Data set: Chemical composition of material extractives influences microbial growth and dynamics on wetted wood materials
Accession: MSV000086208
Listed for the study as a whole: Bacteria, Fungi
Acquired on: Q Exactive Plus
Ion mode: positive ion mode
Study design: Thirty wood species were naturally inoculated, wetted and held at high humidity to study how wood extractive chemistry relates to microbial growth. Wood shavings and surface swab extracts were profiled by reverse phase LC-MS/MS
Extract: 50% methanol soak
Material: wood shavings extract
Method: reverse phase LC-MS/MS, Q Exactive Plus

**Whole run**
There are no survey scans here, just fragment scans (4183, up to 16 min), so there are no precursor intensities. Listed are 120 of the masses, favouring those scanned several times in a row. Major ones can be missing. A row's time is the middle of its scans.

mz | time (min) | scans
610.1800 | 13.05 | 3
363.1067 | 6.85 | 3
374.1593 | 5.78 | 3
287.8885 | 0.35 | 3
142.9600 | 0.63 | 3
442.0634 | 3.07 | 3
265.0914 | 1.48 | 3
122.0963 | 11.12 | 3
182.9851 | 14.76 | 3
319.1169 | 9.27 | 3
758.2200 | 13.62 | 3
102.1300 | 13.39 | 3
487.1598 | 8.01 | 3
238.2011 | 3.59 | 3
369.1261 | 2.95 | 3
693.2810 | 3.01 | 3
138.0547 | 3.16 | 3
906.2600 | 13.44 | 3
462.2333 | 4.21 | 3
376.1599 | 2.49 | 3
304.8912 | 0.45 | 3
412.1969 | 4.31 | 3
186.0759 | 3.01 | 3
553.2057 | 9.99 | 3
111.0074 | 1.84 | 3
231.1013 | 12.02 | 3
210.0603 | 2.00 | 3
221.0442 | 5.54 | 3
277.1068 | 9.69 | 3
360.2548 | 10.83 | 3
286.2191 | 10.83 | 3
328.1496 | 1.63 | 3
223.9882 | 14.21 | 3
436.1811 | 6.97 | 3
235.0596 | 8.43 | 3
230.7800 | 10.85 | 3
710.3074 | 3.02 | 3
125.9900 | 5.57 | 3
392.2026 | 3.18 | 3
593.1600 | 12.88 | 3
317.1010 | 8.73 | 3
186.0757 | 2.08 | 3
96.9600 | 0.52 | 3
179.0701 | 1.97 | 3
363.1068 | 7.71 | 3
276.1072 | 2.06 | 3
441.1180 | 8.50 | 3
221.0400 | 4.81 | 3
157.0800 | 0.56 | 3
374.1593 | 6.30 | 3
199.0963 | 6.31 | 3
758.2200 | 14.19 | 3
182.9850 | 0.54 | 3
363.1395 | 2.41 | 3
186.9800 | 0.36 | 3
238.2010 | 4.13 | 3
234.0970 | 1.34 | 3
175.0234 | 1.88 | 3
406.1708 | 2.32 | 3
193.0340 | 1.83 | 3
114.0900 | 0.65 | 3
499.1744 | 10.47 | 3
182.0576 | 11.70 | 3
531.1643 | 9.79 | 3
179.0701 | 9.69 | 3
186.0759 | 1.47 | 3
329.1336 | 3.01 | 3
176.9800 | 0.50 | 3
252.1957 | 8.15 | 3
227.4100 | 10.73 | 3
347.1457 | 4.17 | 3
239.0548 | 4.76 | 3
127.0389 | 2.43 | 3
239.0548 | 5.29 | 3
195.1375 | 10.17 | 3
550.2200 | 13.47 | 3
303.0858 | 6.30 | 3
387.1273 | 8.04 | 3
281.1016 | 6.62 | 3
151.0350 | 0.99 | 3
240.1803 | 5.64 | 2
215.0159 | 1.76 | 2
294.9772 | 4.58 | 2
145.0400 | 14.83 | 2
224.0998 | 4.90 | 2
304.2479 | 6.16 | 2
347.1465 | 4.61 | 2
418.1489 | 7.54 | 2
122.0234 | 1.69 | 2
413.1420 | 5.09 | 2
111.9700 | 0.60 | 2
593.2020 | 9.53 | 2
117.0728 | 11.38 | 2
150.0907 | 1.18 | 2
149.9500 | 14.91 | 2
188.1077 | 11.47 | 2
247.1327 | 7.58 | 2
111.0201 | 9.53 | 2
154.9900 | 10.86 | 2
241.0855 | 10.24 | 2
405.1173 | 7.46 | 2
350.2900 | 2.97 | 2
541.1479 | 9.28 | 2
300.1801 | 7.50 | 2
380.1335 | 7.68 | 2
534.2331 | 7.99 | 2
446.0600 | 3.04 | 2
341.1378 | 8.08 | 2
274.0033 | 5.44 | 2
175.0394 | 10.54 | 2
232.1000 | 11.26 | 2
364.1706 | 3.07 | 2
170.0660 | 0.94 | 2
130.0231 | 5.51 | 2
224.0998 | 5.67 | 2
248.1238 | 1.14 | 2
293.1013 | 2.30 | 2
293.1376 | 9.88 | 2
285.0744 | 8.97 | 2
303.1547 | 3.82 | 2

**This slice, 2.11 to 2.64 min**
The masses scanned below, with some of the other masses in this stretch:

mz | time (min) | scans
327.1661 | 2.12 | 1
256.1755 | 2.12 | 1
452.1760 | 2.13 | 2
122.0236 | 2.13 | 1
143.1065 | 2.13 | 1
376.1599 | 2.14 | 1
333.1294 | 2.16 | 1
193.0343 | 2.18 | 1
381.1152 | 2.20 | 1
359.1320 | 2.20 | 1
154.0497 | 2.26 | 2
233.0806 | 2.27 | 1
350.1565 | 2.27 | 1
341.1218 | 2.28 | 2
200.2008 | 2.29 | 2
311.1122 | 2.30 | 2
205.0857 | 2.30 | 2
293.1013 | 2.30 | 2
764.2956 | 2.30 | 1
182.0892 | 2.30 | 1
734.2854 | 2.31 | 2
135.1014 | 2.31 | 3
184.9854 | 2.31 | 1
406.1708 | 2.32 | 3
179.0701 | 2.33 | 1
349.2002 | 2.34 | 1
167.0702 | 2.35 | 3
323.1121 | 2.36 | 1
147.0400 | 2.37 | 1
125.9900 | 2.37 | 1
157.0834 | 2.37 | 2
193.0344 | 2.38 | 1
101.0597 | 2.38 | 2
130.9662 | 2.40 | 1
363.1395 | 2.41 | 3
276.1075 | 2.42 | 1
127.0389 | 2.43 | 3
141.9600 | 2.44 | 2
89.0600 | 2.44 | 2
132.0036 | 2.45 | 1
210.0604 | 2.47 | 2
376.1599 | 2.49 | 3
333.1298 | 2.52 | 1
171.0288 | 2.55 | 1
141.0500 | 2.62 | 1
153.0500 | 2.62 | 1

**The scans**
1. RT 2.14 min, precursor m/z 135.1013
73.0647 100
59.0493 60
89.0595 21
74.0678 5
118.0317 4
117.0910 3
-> Likely 2-(2-Ethoxyethoxy)ethanol, CCOCCOCCO (C6H14O3, [M+H]+). Class: Organooxygen compounds.
Possible structures for C6H14O3 [M+H]+ (probability):
- 0.79 2-(2-Ethoxyethoxy)ethanol, CCOCCOCCO
- 0.21 something else
Fragment ions:
- 59.0493: C3H7O+ loss of C3H8O2
- 73.0647: C4H9O+ (*CCOCC)
- 89.0595: C4H9O2+ loss of C2H6O

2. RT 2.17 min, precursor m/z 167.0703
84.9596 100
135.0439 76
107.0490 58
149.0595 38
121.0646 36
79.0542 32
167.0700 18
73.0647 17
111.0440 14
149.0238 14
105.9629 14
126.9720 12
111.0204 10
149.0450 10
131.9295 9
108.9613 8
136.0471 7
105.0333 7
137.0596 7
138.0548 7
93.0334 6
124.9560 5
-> Likely formula C9H10O3 ([M+H]+, ion C9H11O3+).
Possible structures for C9H10O3 [M+H]+ (probability):
- 0.16 COC(C(=O)O)c1ccccc1
- 0.84 something else
Fragment ions:
- 79.0542: C6H7+ loss of C3H4O3
- 93.0334: C6H5O+ loss of C3H6O2
- 105.0333: C7H5O+ loss of C2H6O2
- 107.0490: C7H7O+ loss of C2H4O2
- 111.0440: C6H7O2+ loss of C3H4O
- 121.0646: C8H9O+ loss of CH2O2
- 135.0439: C8H7O2+ loss of CH4O
- 137.0596: C8H9O2+ loss of CH2O
- 149.0595: C9H9O2+ loss of H2O
- 167.0700: C9H11O3+ (precursor)

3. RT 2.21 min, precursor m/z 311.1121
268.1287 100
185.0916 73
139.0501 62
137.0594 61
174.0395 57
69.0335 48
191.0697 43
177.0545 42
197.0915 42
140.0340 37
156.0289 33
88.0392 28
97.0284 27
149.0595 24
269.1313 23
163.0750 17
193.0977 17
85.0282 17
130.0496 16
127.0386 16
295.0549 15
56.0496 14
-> Ion formula probably C15H19O7+. This scan alone may not settle the call. Much of the strong signal is not assigned to this ion.

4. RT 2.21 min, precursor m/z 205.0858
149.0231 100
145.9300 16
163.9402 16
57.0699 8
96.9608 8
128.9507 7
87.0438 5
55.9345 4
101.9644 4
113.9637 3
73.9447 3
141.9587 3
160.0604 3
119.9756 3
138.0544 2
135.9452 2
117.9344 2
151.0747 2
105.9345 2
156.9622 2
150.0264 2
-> Tentatively Monobutyl phthalate, CCCCOC(=O)c1ccccc1C(=O)O or a related isomer (C12H14O4, [M+H-H2O]+).
Possible structures for C12H14O4 [M+H-H2O]+ (probability):
- 0.27 Monobutyl phthalate, CCCCOC(=O)c1ccccc1C(=O)O
- 0.73 something else
Fragment ions:
- 57.0699: C4H9+ loss of C8H4O3
- 87.0438: C4H7O2+ loss of C8H6O
- 149.0231: C8H5O3+ loss of C4H8

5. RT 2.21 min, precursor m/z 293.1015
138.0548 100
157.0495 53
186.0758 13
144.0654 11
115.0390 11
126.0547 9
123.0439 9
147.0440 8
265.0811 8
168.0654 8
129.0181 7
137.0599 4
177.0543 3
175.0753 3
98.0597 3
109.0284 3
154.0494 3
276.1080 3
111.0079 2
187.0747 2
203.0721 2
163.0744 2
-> By mass alone: 144.0654 C6H10NO3+, 115.0390 C5H7O3+. Formula: undetermined. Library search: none.

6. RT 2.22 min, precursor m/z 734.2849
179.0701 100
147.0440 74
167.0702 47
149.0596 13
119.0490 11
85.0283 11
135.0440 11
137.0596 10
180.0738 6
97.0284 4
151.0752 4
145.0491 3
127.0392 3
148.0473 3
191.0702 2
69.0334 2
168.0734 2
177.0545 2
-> Likely formula C32H44O18 ([M+NH4]+, ion C32H48NO18+).
Fragment ions:
- 85.0283: C4H5O2+
- 97.0284: C5H5O2+
- 119.0490: C8H7O+
- 135.0440: C8H7O2+
- 137.0596: C8H9O2+
- 147.0440: C9H7O2+
- 149.0596: C9H9O2+
- 167.0702: C9H11O3+
- 179.0701: C10H11O3+

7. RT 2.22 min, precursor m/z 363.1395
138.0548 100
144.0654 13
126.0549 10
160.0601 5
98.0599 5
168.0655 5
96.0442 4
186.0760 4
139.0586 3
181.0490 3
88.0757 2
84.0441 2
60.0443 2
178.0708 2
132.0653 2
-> Ion formula probably C14H23N2O9+.
Fragment ions:
- 96.0442: C5H6NO+
- 98.0599: C5H8NO+
- 126.0549: C6H8NO2+
- 138.0548: C7H8NO2+
- 144.0654: C6H10NO3+
- 160.0601: C6H10NO4+
- 168.0655: C8H10NO3+ loss of C6H13NO6

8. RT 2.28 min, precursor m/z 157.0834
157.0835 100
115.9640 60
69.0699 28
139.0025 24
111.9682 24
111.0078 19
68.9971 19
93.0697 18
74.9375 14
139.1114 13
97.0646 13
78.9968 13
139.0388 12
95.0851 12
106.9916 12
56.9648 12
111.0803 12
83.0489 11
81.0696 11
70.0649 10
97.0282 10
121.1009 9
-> Formula: undetermined. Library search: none.

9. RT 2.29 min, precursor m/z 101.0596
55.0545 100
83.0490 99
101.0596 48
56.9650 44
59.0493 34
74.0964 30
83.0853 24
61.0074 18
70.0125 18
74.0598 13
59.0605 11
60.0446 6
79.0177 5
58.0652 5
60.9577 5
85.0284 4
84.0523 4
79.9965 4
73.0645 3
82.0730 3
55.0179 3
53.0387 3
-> Likely formula C5H8O2 ([M+H]+, ion C5H9O2+). This scan alone may not settle the call.
Possible structures for C5H8O2 [M+H]+ (probability):
- 0.22 Acetylacetone, CC(=O)CC(C)=O
- 0.10 4-Oxopentanal, CC(=O)CCC=O
- 0.06 Glutaraldehyde, O=CCCCC=O
- 0.06 5-valerolactone, O=C1CCCCO1
- 0.56 something else
Fragment ions:
- 55.0545: C4H7+ loss of CH2O2
- 59.0493: C3H7O+ loss of C2H2O
- 83.0490: C5H7O+ loss of H2O
- 85.0284: C4H5O2+ loss of CH4
- 101.0596: C5H9O2+ (precursor)

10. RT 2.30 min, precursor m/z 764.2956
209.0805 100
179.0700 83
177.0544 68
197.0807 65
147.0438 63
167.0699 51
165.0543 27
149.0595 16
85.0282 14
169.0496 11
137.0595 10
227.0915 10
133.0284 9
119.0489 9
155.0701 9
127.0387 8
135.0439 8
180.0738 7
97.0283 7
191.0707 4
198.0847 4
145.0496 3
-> Ion formula probably C33H50NO19+.
Fragment ions:
- 85.0282: C4H5O2+
- 97.0283: C5H5O2+
- 119.0489: C8H7O+
- 127.0387: C6H7O3+
- 133.0284: C8H5O2+
- 135.0439: C8H7O2+
- 137.0595: C8H9O2+
- 147.0438: C9H7O2+
- 149.0595: C9H9O2+
- 155.0701: C8H11O3+
- 165.0543: C9H9O3+
- 167.0699: C9H11O3+
- 169.0496: C8H9O4+
- 177.0544: C10H9O3+
- 179.0700: C10H11O3+
- 191.0707: C11H11O3+
- 197.0807: C10H13O4+
- 209.0805: C11H13O4+
- 227.0915: C11H15O5+

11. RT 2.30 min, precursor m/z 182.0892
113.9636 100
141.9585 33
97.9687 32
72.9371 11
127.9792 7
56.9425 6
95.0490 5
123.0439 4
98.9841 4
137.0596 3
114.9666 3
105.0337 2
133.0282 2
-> Ion formula probably C10H13O3+. What was isolated is the M+1 isotope of that ion.

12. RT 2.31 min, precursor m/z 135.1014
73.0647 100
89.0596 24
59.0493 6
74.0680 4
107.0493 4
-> Likely 2-(2-Ethoxyethoxy)ethanol, CCOCCOCCO (C6H14O3, [M+H]+). Class: Organooxygen compounds.
Possible structures for C6H14O3 [M+H]+ (probability):
- 0.80 2-(2-Ethoxyethoxy)ethanol, CCOCCOCCO
- 0.20 something else
Fragment ions:
- 59.0493: C3H7O+ loss of C3H8O2
- 73.0647: C4H9O+ (*CCOCC)
- 89.0596: C4H9O2+ loss of C2H6O

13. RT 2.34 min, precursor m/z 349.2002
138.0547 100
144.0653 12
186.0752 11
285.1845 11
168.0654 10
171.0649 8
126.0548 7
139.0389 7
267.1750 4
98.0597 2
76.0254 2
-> Mass differences fit CH2O2 + H2O to 285.1845. By mass alone: 144.0653 C6H10NO3+. Formula: undetermined. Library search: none.

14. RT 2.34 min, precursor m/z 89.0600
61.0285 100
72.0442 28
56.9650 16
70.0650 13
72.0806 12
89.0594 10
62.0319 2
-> Mass differences fit C2H4 to 61.0285. By mass alone: 61.0285 C2H5O2+. Formula: undetermined. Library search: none.

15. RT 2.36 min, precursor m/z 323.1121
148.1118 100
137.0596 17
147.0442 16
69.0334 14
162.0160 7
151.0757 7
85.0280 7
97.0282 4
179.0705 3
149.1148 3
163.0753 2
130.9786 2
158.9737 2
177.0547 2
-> Composition C16H19O7+; not identified further. Another ion of the same compound would help confirm this. Much of the strong signal is not assigned to this ion.

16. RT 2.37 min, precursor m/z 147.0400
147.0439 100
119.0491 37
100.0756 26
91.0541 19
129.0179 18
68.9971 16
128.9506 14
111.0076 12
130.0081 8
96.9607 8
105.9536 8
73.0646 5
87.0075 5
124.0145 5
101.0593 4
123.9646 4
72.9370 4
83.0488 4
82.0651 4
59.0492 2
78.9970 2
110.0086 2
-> By mass alone: 91.0541 C7H7+, 87.0075 C3H3O3+, 59.0492 C3H7O+. Often a marker: 91.0541 (benzyl or tropylium); isomers are possible. Formula: undetermined. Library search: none.

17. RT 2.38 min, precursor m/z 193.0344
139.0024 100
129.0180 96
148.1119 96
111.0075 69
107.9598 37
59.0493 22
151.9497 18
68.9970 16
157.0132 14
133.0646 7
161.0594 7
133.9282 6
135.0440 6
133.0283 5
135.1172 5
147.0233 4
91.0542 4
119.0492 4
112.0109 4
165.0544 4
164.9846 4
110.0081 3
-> Tentatively Citric acid, O=C(O)CC(O)(CC(=O)O)C(=O)O or a related isomer (C6H8O7, [M+H]+).
Possible structures for C6H8O7 [M+H]+ (probability):
- 0.38 Citric acid, O=C(O)CC(O)(CC(=O)O)C(=O)O
- 0.08 2-(dioxiran-3-ylmethyl)-2-hydroxybutanedioic acid, O=C(O)CC(O)(CC1OO1)C(=O)O
- 0.05 2-[(3R)-3,5,5-trihydroxy-2-oxooxolan-3-yl]acetic acid, O=C(O)CC1(O)CC(O)(O)OC1=O
- 0.04 2-(1-hydroperoxyethenyl)-2-hydroxybutanedioic acid, C=C(OO)C(O)(CC(=O)O)C(=O)O
- 0.45 something else
Fragment ions:
- 59.0493: C3H7O+ loss of C3H2O6
- 68.9970: C3HO2+ loss of C3H8O5
- 111.0075: C5H3O3+
- 129.0180: C5H5O4+ loss of CH2O2 + H2O
- 157.0132: C6H5O5+ loss of 2 H2O

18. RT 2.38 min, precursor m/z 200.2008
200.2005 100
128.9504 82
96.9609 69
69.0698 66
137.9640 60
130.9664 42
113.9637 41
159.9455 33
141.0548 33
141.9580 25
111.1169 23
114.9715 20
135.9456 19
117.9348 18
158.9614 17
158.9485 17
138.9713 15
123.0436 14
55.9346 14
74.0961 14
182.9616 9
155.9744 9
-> Composition C12H26NO+; not identified further. This scan alone may not settle the call. Much of the strong signal is not assigned to this ion.

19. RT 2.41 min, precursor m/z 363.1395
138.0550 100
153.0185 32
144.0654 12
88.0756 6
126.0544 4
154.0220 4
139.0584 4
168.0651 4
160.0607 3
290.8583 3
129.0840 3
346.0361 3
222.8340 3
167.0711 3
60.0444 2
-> Ion formula probably C14H23N2O9+.
Fragment ions:
- 88.0756: C4H10NO+
- 126.0544: C6H8NO2+
- 138.0550: C7H8NO2+
- 144.0654: C6H10NO3+
- 153.0185: C7H5O4+

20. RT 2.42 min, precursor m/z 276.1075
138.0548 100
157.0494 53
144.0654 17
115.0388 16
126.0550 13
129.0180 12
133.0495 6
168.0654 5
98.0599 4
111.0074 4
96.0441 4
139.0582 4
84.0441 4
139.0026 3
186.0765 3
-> Likely N-Acetylmuramic Acid, CC(=O)NC1C(O)OC(CO)C(O)C1OC(C)C(=O)O (C11H19NO8, [M+H-H2O]+). Class: Organooxygen compounds.
Possible structures (probability):
- 0.72 N-Acetylmuramic Acid, CC(=O)NC1C(O)OC(CO)C(O)C1OC(C)C(=O)O as [M+H-H2O]+
- 0.13 CC(O)=NC1C2OCC(O2)C(O)C1OC(C)C(=O)O as [M+H]+
- 0.15 something else
Fragment ions:
- 98.0599: C5H8NO+ loss of C6H10O6
- 111.0074: C5H3O3+ loss of C6H15NO4
- 115.0388: C5H7O3+ loss of C6H11NO4
- 126.0550: C6H8NO2+ loss of C5H10O5
- 129.0180: C5H5O4+ loss of C6H13NO3
- 133.0495: C5H9O4+ loss of C6H9NO3
- 138.0548: C7H8NO2+ loss of C4H10O5
- 144.0654: C6H10NO3+ loss of C5H8O4
- 157.0494: C7H9O4+ loss of C4H9NO3
- 168.0654: C8H10NO3+ loss of C3H8O4

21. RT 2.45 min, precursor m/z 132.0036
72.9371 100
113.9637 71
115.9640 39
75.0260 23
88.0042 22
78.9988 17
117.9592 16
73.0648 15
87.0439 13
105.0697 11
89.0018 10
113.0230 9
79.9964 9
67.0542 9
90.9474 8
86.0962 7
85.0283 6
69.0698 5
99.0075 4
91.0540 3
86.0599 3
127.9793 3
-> Formula: undetermined. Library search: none.

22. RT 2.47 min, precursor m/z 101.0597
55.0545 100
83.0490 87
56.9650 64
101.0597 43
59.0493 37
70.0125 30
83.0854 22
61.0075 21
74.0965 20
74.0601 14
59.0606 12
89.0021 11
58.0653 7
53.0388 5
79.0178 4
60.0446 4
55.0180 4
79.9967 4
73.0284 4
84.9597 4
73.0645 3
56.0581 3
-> Likely formula C5H8O2 ([M+H]+, ion C5H9O2+). This scan alone may not settle the call.
Possible structures for C5H8O2 [M+H]+ (probability):
- 0.22 Acetylacetone, CC(=O)CC(C)=O
- 0.10 4-Oxopentanal, CC(=O)CCC=O
- 0.06 Glutaraldehyde, O=CCCCC=O
- 0.06 5-valerolactone, O=C1CCCCO1
- 0.56 something else
Fragment ions:
- 53.0388: C4H5+ loss of CH4O2
- 55.0180: C3H3O+ loss of C2H6O
- 55.0545: C4H7+ loss of CH2O2
- 59.0493: C3H7O+ loss of C2H2O
- 83.0490: C5H7O+ loss of H2O
- 101.0597: C5H9O2+ (precursor)

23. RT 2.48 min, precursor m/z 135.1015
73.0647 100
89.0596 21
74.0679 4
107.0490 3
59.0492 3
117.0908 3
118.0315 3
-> Likely 2-(2-Ethoxyethoxy)ethanol, CCOCCOCCO (C6H14O3, [M+H]+). Class: Organooxygen compounds.
Possible structures for C6H14O3 [M+H]+ (probability):
- 0.80 2-(2-Ethoxyethoxy)ethanol, CCOCCOCCO
- 0.20 something else
Fragment ions:
- 73.0647: C4H9O+ (*CCOCC)
- 89.0596: C4H9O2+ loss of C2H6O

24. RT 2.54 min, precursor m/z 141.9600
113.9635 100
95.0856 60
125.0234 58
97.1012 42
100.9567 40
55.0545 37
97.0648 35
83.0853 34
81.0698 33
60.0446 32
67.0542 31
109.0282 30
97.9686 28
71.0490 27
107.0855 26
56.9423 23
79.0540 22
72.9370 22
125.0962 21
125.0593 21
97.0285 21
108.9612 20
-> Probably not a sample metabolite as such: iron adduct ion, FeC3H4NO2+.

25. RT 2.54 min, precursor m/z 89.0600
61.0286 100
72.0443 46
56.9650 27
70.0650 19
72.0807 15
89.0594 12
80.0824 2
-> Mass differences fit C2H4 to 61.0286. By mass alone: 61.0286 C2H5O2+. Formula: undetermined. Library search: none.

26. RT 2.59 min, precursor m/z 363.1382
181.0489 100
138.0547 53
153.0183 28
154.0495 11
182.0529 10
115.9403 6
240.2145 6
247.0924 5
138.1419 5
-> Tentative formulas, best first: C14H23N2O9+, score 0.10. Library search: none.

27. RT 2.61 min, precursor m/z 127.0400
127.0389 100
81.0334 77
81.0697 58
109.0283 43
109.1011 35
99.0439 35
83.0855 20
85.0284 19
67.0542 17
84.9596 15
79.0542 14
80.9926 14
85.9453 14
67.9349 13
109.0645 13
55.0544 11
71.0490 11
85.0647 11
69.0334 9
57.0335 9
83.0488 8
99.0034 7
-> Composition C6H7O3+; not identified further.
Fragment ions:
- 55.0544: C4H7+ loss of C2O3
- 57.0335: C3H5O+ loss of C3H2O2
- 69.0334: C4H5O+ loss of C2H2O2
- 71.0490: C4H7O+ loss of C2O2
- 81.0334: C5H5O+ loss of CH2O2
- 83.0488: C5H7O+ loss of CO2
- 85.0284: C4H5O2+ loss of C2H2O
- 99.0439: C5H7O2+ loss of CO
- 109.0283: C6H5O2+ loss of H2O
- 127.0389: C6H7O3+ (precursor)

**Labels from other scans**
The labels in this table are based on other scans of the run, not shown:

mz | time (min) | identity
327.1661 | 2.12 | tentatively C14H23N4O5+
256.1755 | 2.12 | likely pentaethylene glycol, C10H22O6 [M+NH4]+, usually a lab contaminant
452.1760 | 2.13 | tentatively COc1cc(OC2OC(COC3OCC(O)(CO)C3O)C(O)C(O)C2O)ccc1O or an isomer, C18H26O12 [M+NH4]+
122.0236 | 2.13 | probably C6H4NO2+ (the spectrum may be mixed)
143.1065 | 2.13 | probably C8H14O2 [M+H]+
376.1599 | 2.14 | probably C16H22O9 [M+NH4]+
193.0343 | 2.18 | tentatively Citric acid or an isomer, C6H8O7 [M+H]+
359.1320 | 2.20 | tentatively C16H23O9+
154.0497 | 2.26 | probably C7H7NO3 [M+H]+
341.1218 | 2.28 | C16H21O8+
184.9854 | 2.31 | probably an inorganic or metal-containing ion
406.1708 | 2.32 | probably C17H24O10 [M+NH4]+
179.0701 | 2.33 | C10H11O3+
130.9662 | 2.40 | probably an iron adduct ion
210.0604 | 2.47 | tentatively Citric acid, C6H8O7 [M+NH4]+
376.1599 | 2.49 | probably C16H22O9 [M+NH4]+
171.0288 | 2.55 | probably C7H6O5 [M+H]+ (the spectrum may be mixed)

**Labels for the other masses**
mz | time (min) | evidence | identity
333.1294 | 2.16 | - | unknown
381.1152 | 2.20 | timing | probably [M+Na]+ of the molecule that gives 376.1599 (C16H22O9)
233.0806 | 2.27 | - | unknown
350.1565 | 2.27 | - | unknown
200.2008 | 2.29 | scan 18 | probably C12H26NO+ (the spectrum may be mixed)
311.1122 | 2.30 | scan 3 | tentatively C15H19O7+ (the spectrum may be mixed)
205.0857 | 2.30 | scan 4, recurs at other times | tentatively Monobutyl phthalate or an isomer, C12H14O4 [M+H-H2O]+, usually a lab contaminant (perhaps background, or a peak's tail)
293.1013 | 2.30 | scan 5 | unknown
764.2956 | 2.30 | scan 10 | tentatively C33H50NO19+
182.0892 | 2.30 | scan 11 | perhaps an isotope peak of C10H13O3+
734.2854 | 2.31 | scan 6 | probably C32H44O18 [M+NH4]+
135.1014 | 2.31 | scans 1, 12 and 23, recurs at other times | likely 2-(2-Ethoxyethoxy)ethanol, C6H14O3 [M+H]+, usually a lab contaminant (perhaps background, or a peak's tail)
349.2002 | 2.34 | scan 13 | unknown
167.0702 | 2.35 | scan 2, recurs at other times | probably C9H10O3 [M+H]+ (perhaps background, or a peak's tail)
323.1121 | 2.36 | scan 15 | probably C16H19O7+ (the spectrum may be mixed)
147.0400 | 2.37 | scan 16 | unknown
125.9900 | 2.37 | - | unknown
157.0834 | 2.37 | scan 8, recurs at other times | unknown (perhaps background, or a peak's tail)
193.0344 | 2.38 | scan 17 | tentatively Citric acid or an isomer, C6H8O7 [M+H]+
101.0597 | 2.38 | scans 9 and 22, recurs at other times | probably C5H8O2 [M+H]+ (perhaps background, or a peak's tail)
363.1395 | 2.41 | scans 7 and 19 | tentatively C14H23N2O9+
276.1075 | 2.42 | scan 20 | likely N-Acetylmuramic Acid, C11H19NO8 [M+H-H2O]+
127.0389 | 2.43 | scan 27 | C6H7O3+
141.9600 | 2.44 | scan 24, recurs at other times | probably an iron adduct ion (perhaps background, or a peak's tail)
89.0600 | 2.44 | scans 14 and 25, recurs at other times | unknown (perhaps background, or a peak's tail)
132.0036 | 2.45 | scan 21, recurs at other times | unknown (perhaps background, or a peak's tail)
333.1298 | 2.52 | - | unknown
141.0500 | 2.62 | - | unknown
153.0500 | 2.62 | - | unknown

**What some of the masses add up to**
- At 2.14 min, 2 masses probably come from one molecule, C16H22O9: 376.1599 [M+NH4]+ and 381.1152 [M+Na]+.